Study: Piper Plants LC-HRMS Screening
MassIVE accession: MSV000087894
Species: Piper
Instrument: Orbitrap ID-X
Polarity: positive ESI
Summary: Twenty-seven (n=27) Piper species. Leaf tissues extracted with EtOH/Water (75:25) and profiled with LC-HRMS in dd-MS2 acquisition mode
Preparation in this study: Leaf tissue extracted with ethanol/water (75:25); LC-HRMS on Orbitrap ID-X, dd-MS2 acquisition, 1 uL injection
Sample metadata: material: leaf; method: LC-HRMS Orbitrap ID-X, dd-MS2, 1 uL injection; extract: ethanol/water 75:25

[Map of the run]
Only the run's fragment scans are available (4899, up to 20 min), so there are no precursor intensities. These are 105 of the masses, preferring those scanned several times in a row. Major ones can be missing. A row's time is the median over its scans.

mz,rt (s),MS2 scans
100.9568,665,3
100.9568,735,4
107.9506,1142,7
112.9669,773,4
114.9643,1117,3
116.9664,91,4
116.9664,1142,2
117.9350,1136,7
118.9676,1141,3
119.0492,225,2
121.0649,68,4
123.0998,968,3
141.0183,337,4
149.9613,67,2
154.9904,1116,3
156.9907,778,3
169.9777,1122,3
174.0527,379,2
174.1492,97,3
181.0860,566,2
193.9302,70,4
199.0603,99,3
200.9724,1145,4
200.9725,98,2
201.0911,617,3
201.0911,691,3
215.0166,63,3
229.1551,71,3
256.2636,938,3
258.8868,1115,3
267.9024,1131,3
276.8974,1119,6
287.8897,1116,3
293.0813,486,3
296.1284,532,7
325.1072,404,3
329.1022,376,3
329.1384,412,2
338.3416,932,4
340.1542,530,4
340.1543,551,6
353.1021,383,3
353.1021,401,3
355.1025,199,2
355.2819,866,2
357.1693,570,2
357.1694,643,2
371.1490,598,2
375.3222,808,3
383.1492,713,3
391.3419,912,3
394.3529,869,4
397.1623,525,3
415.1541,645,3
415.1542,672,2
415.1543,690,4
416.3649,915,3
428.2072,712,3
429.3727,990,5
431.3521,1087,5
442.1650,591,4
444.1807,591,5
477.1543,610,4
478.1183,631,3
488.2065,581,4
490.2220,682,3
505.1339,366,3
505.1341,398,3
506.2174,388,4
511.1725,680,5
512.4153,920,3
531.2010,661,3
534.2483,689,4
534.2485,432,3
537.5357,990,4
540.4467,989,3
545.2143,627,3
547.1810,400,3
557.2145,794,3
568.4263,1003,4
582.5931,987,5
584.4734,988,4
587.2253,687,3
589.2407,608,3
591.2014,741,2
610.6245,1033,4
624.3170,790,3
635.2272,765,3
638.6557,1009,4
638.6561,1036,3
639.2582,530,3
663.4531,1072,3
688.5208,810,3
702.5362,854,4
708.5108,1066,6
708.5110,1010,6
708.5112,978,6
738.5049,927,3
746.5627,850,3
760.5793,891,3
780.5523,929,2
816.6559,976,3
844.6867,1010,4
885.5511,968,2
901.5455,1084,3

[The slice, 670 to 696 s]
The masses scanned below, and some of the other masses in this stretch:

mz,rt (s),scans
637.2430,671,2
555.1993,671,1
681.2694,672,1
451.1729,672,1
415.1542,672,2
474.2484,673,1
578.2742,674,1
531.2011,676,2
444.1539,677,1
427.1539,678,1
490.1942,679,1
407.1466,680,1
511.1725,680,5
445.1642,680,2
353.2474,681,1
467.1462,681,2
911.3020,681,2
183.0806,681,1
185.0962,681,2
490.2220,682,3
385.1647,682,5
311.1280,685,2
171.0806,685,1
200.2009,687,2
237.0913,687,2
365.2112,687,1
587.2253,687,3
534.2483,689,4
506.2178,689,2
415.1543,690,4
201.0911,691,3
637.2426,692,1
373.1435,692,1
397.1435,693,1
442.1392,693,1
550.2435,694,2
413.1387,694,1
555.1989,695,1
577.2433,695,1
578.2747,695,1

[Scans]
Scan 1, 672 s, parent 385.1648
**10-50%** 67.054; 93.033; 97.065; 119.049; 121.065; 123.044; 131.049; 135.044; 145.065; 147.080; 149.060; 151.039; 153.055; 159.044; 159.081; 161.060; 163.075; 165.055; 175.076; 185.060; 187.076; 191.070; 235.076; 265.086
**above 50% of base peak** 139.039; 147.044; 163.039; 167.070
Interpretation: Ion formula C22H25O6+; adduct and structure open. Confidence 0.95.
Annotated peaks:
- m/z 67.054 C5H7+
- m/z 93.033 C6H5O+
- m/z 97.065 C6H9O+
- m/z 119.049 C8H7O+
- m/z 121.065 C8H9O+
- m/z 123.044 C7H7O2+
- m/z 131.049 C9H7O+
- m/z 135.044 C8H7O2+
- m/z 139.039 C7H7O3+
- m/z 145.065 C10H9O+
- m/z 147.044 C9H7O2+
- m/z 147.080 C10H11O+
- m/z 149.060 C9H9O2+
- m/z 151.039 C8H7O3+
- m/z 153.055 C8H9O3+
- m/z 159.044 C10H7O2+
- m/z 159.081 C11H11O+
- m/z 161.060 C10H9O2+
- m/z 163.039 C9H7O3+
- m/z 163.075 C10H11O2+
- m/z 165.055 C9H9O3+
- m/z 167.070 C9H11O3+
- m/z 175.076 C11H11O2+
- m/z 185.060 C12H9O2+
- m/z 187.076 C12H11O2+
- m/z 191.070 C11H11O3+
- m/z 235.076 C16H11O2+
- m/z 265.086 C17H13O3+

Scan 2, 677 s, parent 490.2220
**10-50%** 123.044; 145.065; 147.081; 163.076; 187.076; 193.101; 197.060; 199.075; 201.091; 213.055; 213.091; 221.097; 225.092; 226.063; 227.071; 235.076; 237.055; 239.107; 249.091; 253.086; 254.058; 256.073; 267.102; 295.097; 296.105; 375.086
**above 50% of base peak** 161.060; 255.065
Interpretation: Tentative composition C29H32NO6+. Confidence 0.76.
Annotated peaks:
- m/z 123.044 C7H7O2+
- m/z 145.065 C10H9O+
- m/z 147.081 C10H11O+
- m/z 161.060 C10H9O2+
- m/z 163.076 C10H11O2+
- m/z 187.076 C12H11O2+
- m/z 193.101 C15H13+
- m/z 197.060 C13H9O2+
- m/z 199.075 C13H11O2+
- m/z 201.091 C13H13O2+
- m/z 213.055 C13H9O3+
- m/z 213.091 C14H13O2+
- m/z 221.097 C16H13O+
- m/z 225.092 C15H13O2+
- m/z 226.063 C14H10O3+•
- m/z 227.071 C14H11O3+
- m/z 235.076 C16H11O2+
- m/z 237.055 C15H9O3+
- m/z 239.107 C16H15O2+
- m/z 249.091 C17H13O2+
- m/z 253.086 C16H13O3+
- m/z 254.058 C15H10O4+•
- m/z 255.065 C15H11O4+
- m/z 256.073 C15H12O4+•
- m/z 267.102 C17H15O3+
- m/z 295.097 C18H15O4+
- m/z 296.105 C18H16O4+•
- m/z 375.086 C22H15O6+

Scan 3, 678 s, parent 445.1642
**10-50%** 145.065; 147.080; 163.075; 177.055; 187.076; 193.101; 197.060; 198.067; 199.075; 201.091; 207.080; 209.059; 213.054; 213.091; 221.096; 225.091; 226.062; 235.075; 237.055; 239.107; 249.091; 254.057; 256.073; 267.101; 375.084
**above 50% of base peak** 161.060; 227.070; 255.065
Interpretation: Likely formula C27H24O6 ([M+H]+, ion C27H25O6+). Confidence 0.77.
Annotated peaks:
- m/z 145.065 C10H9O+
- m/z 147.080 C10H11O+
- m/z 161.060 C10H9O2+
- m/z 163.075 C10H11O2+
- m/z 177.055 C10H9O3+
- m/z 187.076 C12H11O2+
- m/z 193.101 C15H13+
- m/z 197.060 C13H9O2+
- m/z 198.067 C13H10O2+•
- m/z 199.075 C13H11O2+
- m/z 201.091 C13H13O2+
- m/z 207.080 C15H11O+
- m/z 209.059 C14H9O2+
- m/z 213.054 C13H9O3+
- m/z 213.091 C14H13O2+
- m/z 221.096 C16H13O+
- m/z 225.091 C15H13O2+
- m/z 226.062 C14H10O3+•
- m/z 227.070 C14H11O3+
- m/z 235.075 C16H11O2+
- m/z 237.055 C15H9O3+
- m/z 239.107 C16H15O2+
- m/z 249.091 C17H13O2+
- m/z 254.057 C15H10O4+•
- m/z 255.065 C15H11O4+
- m/z 256.073 C15H12O4+•
- m/z 267.101 C17H15O3+

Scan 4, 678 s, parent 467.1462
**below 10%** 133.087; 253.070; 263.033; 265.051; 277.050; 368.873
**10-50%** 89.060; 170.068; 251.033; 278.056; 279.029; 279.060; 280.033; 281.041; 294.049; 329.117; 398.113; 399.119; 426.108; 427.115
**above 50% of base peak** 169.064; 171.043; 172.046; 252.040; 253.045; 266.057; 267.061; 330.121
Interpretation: Likely formula C27H24O6 ([M+Na]+, ion C27H24NaO6+). Another ion of the same compound would help confirm this. Confidence 0.72.
Annotated peaks:
- m/z 171.043 C11H7O2+
- m/z 252.040 C15H8O4+•
- m/z 253.070 C12H13O6+
- m/z 266.057 C16H10O4+•
- m/z 280.033 C14H9NaO5+•
- m/z 281.041 C14H10NaO5+
- m/z 294.049 C15H11NaO5+•
- m/z 329.117 C22H17O3+
- m/z 398.113 C23H19NaO5+•
- m/z 399.119 C23H20NaO5+
- m/z 427.115 C24H20NaO6+

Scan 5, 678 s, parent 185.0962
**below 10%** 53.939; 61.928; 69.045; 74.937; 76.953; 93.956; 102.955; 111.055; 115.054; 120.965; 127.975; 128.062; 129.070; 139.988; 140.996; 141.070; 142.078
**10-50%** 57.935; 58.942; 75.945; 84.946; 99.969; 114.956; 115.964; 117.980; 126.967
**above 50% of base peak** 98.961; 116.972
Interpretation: Tentative composition C13H13O+. The call may need more than this one scan. Much of the strong signal is not assigned to this ion.

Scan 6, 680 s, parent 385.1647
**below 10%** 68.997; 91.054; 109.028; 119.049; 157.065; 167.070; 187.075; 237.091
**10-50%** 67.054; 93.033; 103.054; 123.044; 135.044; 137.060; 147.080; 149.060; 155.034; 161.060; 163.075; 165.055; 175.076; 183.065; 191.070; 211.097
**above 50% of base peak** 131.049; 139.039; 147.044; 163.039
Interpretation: Ion formula C22H25O6+; adduct and structure open. Confidence 0.95.
Annotated peaks:
- m/z 67.054 C5H7+
- m/z 68.997 C3HO2+
- m/z 91.054 C7H7+
- m/z 93.033 C6H5O+
- m/z 103.054 C8H7+
- m/z 109.028 C6H5O2+
- m/z 119.049 C8H7O+
- m/z 123.044 C7H7O2+
- m/z 131.049 C9H7O+
- m/z 135.044 C8H7O2+
- m/z 137.060 C8H9O2+
- m/z 139.039 C7H7O3+
- m/z 147.044 C9H7O2+
- m/z 147.080 C10H11O+
- m/z 149.060 C9H9O2+
- m/z 155.034 C7H7O4+
- m/z 157.065 C11H9O+
- m/z 161.060 C10H9O2+
- m/z 163.039 C9H7O3+
- m/z 163.075 C10H11O2+
- m/z 165.055 C9H9O3+
- m/z 167.070 C9H11O3+
- m/z 175.076 C11H11O2+
- m/z 183.065 C9H11O4+
- m/z 187.075 C12H11O2+
- m/z 191.070 C11H11O3+
- m/z 211.097 C11H15O4+
- m/z 237.091 C16H13O2+

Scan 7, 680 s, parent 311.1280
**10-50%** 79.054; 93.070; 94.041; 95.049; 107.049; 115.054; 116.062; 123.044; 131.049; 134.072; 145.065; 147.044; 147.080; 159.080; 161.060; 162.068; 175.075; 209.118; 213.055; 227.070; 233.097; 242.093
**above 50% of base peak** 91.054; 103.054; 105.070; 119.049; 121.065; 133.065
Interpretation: Ion formula C19H19O4+; adduct and structure open. Confidence 1.00.
Annotated peaks:
- m/z 79.054 C6H7+
- m/z 91.054 C7H7+
- m/z 93.070 C7H9+
- m/z 94.041 C6H6O+•
- m/z 95.049 C6H7O+
- m/z 103.054 C8H7+
- m/z 105.070 C8H9+
- m/z 107.049 C7H7O+
- m/z 115.054 C9H7+
- m/z 116.062 C9H8+•
- m/z 119.049 C8H7O+
- m/z 121.065 C8H9O+
- m/z 123.044 C7H7O2+
- m/z 131.049 C9H7O+
- m/z 133.065 C9H9O+
- m/z 134.072 C9H10O+•
- m/z 145.065 C10H9O+
- m/z 147.044 C9H7O2+
- m/z 147.080 C10H11O+
- m/z 159.080 C11H11O+
- m/z 161.060 C10H9O2+
- m/z 162.068 C10H10O2+•
- m/z 175.075 C11H11O2+
- m/z 213.055 C13H9O3+
- m/z 227.070 C14H11O3+
- m/z 233.097 C17H13O+
- m/z 242.093 C15H14O3+•

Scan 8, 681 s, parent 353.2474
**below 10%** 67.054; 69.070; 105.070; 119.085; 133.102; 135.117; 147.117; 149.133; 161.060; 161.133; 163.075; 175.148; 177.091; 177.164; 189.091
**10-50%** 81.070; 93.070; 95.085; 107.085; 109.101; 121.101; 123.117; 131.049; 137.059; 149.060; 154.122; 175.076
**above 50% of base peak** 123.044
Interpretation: Ion formula C24H33O2+; adduct and structure open. Confidence 0.99.
Annotated peaks:
- m/z 67.054 C5H7+
- m/z 69.070 C5H9+
- m/z 81.070 C6H9+
- m/z 93.070 C7H9+
- m/z 95.085 C7H11+
- m/z 105.070 C8H9+
- m/z 107.085 C8H11+
- m/z 109.101 C8H13+
- m/z 119.085 C9H11+
- m/z 121.101 C9H13+
- m/z 123.044 C7H7O2+
- m/z 123.117 C9H15+
- m/z 131.049 C9H7O+
- m/z 133.102 C10H13+
- m/z 135.117 C10H15+
- m/z 137.059 C8H9O2+
- m/z 147.117 C11H15+
- m/z 149.060 C9H9O2+
- m/z 149.133 C11H17+
- m/z 161.060 C10H9O2+
- m/z 161.133 C12H17+
- m/z 163.075 C10H11O2+
- m/z 175.076 C11H11O2+
- m/z 175.148 C13H19+
- m/z 177.091 C11H13O2+
- m/z 177.164 C13H21+
- m/z 189.091 C12H13O2+

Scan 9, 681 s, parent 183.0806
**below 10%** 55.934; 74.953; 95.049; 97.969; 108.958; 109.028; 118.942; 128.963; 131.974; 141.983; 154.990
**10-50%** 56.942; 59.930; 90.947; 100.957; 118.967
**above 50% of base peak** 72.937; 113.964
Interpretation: Reads as inorganic or metal-containing ion. Confidence 0.80.

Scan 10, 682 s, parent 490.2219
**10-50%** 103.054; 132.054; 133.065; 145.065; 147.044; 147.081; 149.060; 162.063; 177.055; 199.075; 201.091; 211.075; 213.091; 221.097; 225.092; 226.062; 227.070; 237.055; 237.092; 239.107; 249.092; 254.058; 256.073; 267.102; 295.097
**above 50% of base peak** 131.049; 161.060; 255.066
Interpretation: Tentative composition C29H32NO6+. Confidence 0.76.
Annotated peaks:
- m/z 103.054 C8H7+
- m/z 131.049 C9H7O+
- m/z 133.065 C9H9O+
- m/z 145.065 C10H9O+
- m/z 147.044 C9H7O2+
- m/z 147.081 C10H11O+
- m/z 149.060 C9H9O2+
- m/z 161.060 C10H9O2+
- m/z 177.055 C10H9O3+
- m/z 199.075 C13H11O2+
- m/z 201.091 C13H13O2+
- m/z 211.075 C14H11O2+
- m/z 213.091 C14H13O2+
- m/z 221.097 C16H13O+
- m/z 225.092 C15H13O2+
- m/z 226.062 C14H10O3+•
- m/z 227.070 C14H11O3+
- m/z 237.055 C15H9O3+
- m/z 237.092 C16H13O2+
- m/z 239.107 C16H15O2+
- m/z 249.092 C17H13O2+
- m/z 254.058 C15H10O4+•
- m/z 255.066 C15H11O4+
- m/z 256.073 C15H12O4+•
- m/z 267.102 C17H15O3+
- m/z 295.097 C18H15O4+

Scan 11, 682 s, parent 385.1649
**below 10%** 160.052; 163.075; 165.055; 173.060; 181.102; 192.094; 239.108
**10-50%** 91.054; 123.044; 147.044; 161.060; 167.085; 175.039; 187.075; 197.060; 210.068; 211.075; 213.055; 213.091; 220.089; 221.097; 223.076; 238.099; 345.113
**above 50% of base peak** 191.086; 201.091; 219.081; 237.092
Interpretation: Tentative composition C22H25O6+. Confidence 0.52.
Annotated peaks:
- m/z 91.054 C7H7+
- m/z 123.044 C7H7O2+
- m/z 147.044 C9H7O2+
- m/z 161.060 C10H9O2+
- m/z 163.075 C10H11O2+
- m/z 165.055 C9H9O3+
- m/z 167.085 C13H11+
- m/z 173.060 C11H9O2+
- m/z 175.039 C10H7O3+
- m/z 181.102 C14H13+
- m/z 187.075 C12H11O2+
- m/z 191.086 C15H11+
- m/z 197.060 C13H9O2+
- m/z 201.091 C13H13O2+
- m/z 210.068 C14H10O2+•
- m/z 211.075 C14H11O2+
- m/z 213.055 C13H9O3+
- m/z 213.091 C14H13O2+
- m/z 219.081 C16H11O+
- m/z 220.089 C16H12O+•
- m/z 223.076 C15H11O2+
- m/z 237.092 C16H13O2+
- m/z 238.099 C16H14O2+•

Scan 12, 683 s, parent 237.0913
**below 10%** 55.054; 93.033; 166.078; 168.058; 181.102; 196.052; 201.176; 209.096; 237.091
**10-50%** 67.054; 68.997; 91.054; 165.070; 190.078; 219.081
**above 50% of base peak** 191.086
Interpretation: Ion formula C16H13O2+; adduct and structure open. Confidence 1.00.
Annotated peaks:
- m/z 55.054 C4H7+
- m/z 67.054 C5H7+
- m/z 68.997 C3HO2+
- m/z 91.054 C7H7+
- m/z 93.033 C6H5O+
- m/z 165.070 C13H9+
- m/z 181.102 C14H13+
- m/z 190.078 C15H10+•
- m/z 191.086 C15H11+
- m/z 209.096 C15H13O+
- m/z 219.081 C16H11O+
- m/z 237.091 C16H13O2+ (precursor)

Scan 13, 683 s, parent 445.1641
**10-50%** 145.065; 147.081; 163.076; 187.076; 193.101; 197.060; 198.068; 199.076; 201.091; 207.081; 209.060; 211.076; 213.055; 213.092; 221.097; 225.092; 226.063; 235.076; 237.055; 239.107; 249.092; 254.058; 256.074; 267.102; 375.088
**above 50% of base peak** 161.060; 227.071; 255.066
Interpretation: Likely formula C27H24O6 ([M+H]+, ion C27H25O6+). Confidence 0.77.
Annotated peaks:
- m/z 145.065 C10H9O+
- m/z 147.081 C10H11O+
- m/z 161.060 C10H9O2+
- m/z 163.076 C10H11O2+
- m/z 187.076 C12H11O2+
- m/z 193.101 C15H13+
- m/z 197.060 C13H9O2+
- m/z 198.068 C13H10O2+•
- m/z 199.076 C13H11O2+
- m/z 201.091 C13H13O2+
- m/z 207.081 C15H11O+
- m/z 209.060 C14H9O2+
- m/z 211.076 C14H11O2+
- m/z 213.055 C13H9O3+
- m/z 213.092 C14H13O2+
- m/z 221.097 C16H13O+
- m/z 226.063 C14H10O3+•
- m/z 227.071 C14H11O3+
- m/z 256.074 C15H12O4+•

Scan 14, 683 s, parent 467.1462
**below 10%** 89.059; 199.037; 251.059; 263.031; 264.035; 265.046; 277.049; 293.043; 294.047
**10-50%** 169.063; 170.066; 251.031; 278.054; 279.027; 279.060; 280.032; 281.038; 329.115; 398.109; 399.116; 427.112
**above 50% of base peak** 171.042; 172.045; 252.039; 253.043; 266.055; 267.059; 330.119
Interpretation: Tentative composition C27H24NaO6+. Another ion of the same compound would help confirm this.

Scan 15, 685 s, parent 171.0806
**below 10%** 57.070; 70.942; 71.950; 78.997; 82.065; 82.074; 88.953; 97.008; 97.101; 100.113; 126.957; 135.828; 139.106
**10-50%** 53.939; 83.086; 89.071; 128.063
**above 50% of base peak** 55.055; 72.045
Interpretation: Ion formula C12H11O+; adduct and structure open. This scan alone may not settle the call. Much of the strong signal is not assigned to this ion.

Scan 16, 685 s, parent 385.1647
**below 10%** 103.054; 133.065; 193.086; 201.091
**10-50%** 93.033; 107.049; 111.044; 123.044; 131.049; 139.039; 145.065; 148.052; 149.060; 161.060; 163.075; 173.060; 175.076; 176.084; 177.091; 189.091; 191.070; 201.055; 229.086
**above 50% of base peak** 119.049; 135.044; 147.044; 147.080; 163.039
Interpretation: Ion formula C22H25O6+; adduct and structure open. Confidence 0.95.
Annotated peaks:
- m/z 93.033 C6H5O+
- m/z 103.054 C8H7+
- m/z 107.049 C7H7O+
- m/z 111.044 C6H7O2+
- m/z 119.049 C8H7O+
- m/z 123.044 C7H7O2+
- m/z 131.049 C9H7O+
- m/z 133.065 C9H9O+
- m/z 135.044 C8H7O2+
- m/z 139.039 C7H7O3+
- m/z 145.065 C10H9O+
- m/z 147.044 C9H7O2+
- m/z 147.080 C10H11O+
- m/z 148.052 C9H8O2+•
- m/z 149.060 C9H9O2+
- m/z 161.060 C10H9O2+
- m/z 163.039 C9H7O3+
- m/z 163.075 C10H11O2+
- m/z 173.060 C11H9O2+
- m/z 175.076 C11H11O2+
- m/z 176.084 C11H12O2+•
- m/z 177.091 C11H13O2+
- m/z 189.091 C12H13O2+
- m/z 191.070 C11H11O3+
- m/z 193.086 C11H13O3+
- m/z 201.055 C12H9O3+
- m/z 201.091 C13H13O2+
- m/z 229.086 C14H13O3+

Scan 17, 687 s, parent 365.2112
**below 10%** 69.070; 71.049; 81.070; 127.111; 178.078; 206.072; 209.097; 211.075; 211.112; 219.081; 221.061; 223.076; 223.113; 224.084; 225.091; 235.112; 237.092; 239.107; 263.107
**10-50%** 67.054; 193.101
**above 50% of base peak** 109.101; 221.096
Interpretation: Precursor ion composition C24H29O3+; no structure assigned.
Annotated peaks:
- m/z 67.054 C5H7+
- m/z 69.070 C5H9+
- m/z 81.070 C6H9+
- m/z 109.101 C8H13+
- m/z 127.111 C8H15O+
- m/z 193.101 C15H13+
- m/z 221.096 C16H13O+
- m/z 239.107 C16H15O2+

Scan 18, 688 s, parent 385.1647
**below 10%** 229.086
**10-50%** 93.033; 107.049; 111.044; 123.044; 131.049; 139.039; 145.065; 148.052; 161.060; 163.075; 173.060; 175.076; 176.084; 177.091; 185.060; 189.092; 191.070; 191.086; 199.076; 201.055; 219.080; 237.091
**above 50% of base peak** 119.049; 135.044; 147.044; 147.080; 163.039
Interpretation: Ion formula C22H25O6+; adduct and structure open. Confidence 0.95.
Annotated peaks:
- m/z 93.033 C6H5O+
- m/z 107.049 C7H7O+
- m/z 111.044 C6H7O2+
- m/z 119.049 C8H7O+
- m/z 123.044 C7H7O2+
- m/z 131.049 C9H7O+
- m/z 135.044 C8H7O2+
- m/z 139.039 C7H7O3+
- m/z 145.065 C10H9O+
- m/z 147.044 C9H7O2+
- m/z 147.080 C10H11O+
- m/z 148.052 C9H8O2+•
- m/z 161.060 C10H9O2+
- m/z 163.039 C9H7O3+
- m/z 163.075 C10H11O2+
- m/z 173.060 C11H9O2+
- m/z 175.076 C11H11O2+
- m/z 176.084 C11H12O2+•
- m/z 177.091 C11H13O2+
- m/z 185.060 C12H9O2+
- m/z 189.092 C12H13O2+
- m/z 191.070 C11H11O3+
- m/z 191.086 C15H11+
- m/z 199.076 C13H11O2+
- m/z 201.055 C12H9O3+
- m/z 219.080 C16H11O+
- m/z 229.086 C14H13O3+
- m/z 237.091 C16H13O2+

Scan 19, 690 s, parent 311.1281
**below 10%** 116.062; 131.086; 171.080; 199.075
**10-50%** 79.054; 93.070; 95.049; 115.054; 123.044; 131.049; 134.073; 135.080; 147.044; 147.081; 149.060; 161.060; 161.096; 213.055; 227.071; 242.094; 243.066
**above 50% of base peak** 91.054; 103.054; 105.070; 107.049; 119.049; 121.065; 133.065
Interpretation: Likely formula C19H18O4 ([M+H]+, ion C19H19O4+). Confidence 0.98.
Annotated peaks:
- m/z 79.054 C6H7+
- m/z 91.054 C7H7+
- m/z 93.070 C7H9+
- m/z 95.049 C6H7O+
- m/z 103.054 C8H7+
- m/z 105.070 C8H9+
- m/z 107.049 C7H7O+
- m/z 115.054 C9H7+
- m/z 119.049 C8H7O+
- m/z 121.065 C8H9O+
- m/z 123.044 C7H7O2+
- m/z 131.049 C9H7O+
- m/z 131.086 C10H11+
- m/z 133.065 C9H9O+
- m/z 134.073 C9H10O+•
- m/z 135.080 C9H11O+
- m/z 147.044 C9H7O2+
- m/z 147.081 C10H11O+
- m/z 149.060 C9H9O2+
- m/z 161.060 C10H9O2+
- m/z 161.096 C11H13O+
- m/z 171.080 C12H11O+
- m/z 199.075 C13H11O2+
- m/z 213.055 C13H9O3+
- m/z 227.071 C14H11O3+
- m/z 242.094 C15H14O3+•
- m/z 243.066 C14H11O4+

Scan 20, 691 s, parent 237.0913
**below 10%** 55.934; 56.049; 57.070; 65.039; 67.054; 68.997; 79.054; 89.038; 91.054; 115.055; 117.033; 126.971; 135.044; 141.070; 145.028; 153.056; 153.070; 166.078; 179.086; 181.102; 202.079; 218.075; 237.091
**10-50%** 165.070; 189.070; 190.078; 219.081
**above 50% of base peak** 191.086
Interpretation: Ion formula C16H13O2+; adduct and structure open. Confidence 1.00.
Annotated peaks:
- m/z 79.054 C6H7+
- m/z 91.054 C7H7+
- m/z 115.055 C9H7+
- m/z 117.033 C8H5O+
- m/z 145.028 C9H5O2+
- m/z 165.070 C13H9+
- m/z 181.102 C14H13+
- m/z 189.070 C15H9+
- m/z 190.078 C15H10+•
- m/z 191.086 C15H11+
- m/z 219.081 C16H11O+
- m/z 237.091 C16H13O2+ (precursor)

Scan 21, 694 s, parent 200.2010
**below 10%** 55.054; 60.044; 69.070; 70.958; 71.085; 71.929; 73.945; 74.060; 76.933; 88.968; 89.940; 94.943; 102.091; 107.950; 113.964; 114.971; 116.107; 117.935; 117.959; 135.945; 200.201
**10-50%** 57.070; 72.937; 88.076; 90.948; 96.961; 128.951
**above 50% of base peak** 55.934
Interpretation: Likely formula C12H25NO ([M+H]+, ion C12H26NO+). Much of the strong signal is not assigned to this ion.

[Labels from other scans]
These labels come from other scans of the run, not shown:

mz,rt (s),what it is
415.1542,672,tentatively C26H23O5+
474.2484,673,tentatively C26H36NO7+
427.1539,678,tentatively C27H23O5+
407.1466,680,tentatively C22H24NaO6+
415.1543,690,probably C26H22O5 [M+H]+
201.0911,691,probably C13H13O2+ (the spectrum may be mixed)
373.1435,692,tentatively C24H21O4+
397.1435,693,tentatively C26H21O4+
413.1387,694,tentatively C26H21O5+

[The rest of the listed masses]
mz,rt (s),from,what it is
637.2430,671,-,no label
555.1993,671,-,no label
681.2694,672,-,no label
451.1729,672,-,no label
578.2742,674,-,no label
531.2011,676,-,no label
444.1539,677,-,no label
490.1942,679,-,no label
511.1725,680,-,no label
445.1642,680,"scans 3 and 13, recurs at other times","probably C27H24O6 [M+H]+ (perhaps background, or a peak's tail)"
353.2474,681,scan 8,C24H33O2+
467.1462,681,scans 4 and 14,probably C27H24O6 [M+Na]+
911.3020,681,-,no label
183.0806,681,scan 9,probably an inorganic or metal-containing ion
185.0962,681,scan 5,tentatively C13H13O+ (the spectrum may be mixed)
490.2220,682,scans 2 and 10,tentatively C29H32NO6+
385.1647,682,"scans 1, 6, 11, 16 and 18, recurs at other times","C22H25O6+ (perhaps background, or a peak's tail)"
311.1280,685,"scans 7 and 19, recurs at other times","probably C19H18O4 [M+H]+ (perhaps background, or a peak's tail)"
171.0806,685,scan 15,probably C12H11O+ (the spectrum may be mixed)
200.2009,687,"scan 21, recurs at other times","probably C12H25NO [M+H]+ (the spectrum may be mixed) (perhaps background, or a peak's tail)"
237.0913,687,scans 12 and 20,C16H13O2+
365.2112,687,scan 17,C24H29O3+
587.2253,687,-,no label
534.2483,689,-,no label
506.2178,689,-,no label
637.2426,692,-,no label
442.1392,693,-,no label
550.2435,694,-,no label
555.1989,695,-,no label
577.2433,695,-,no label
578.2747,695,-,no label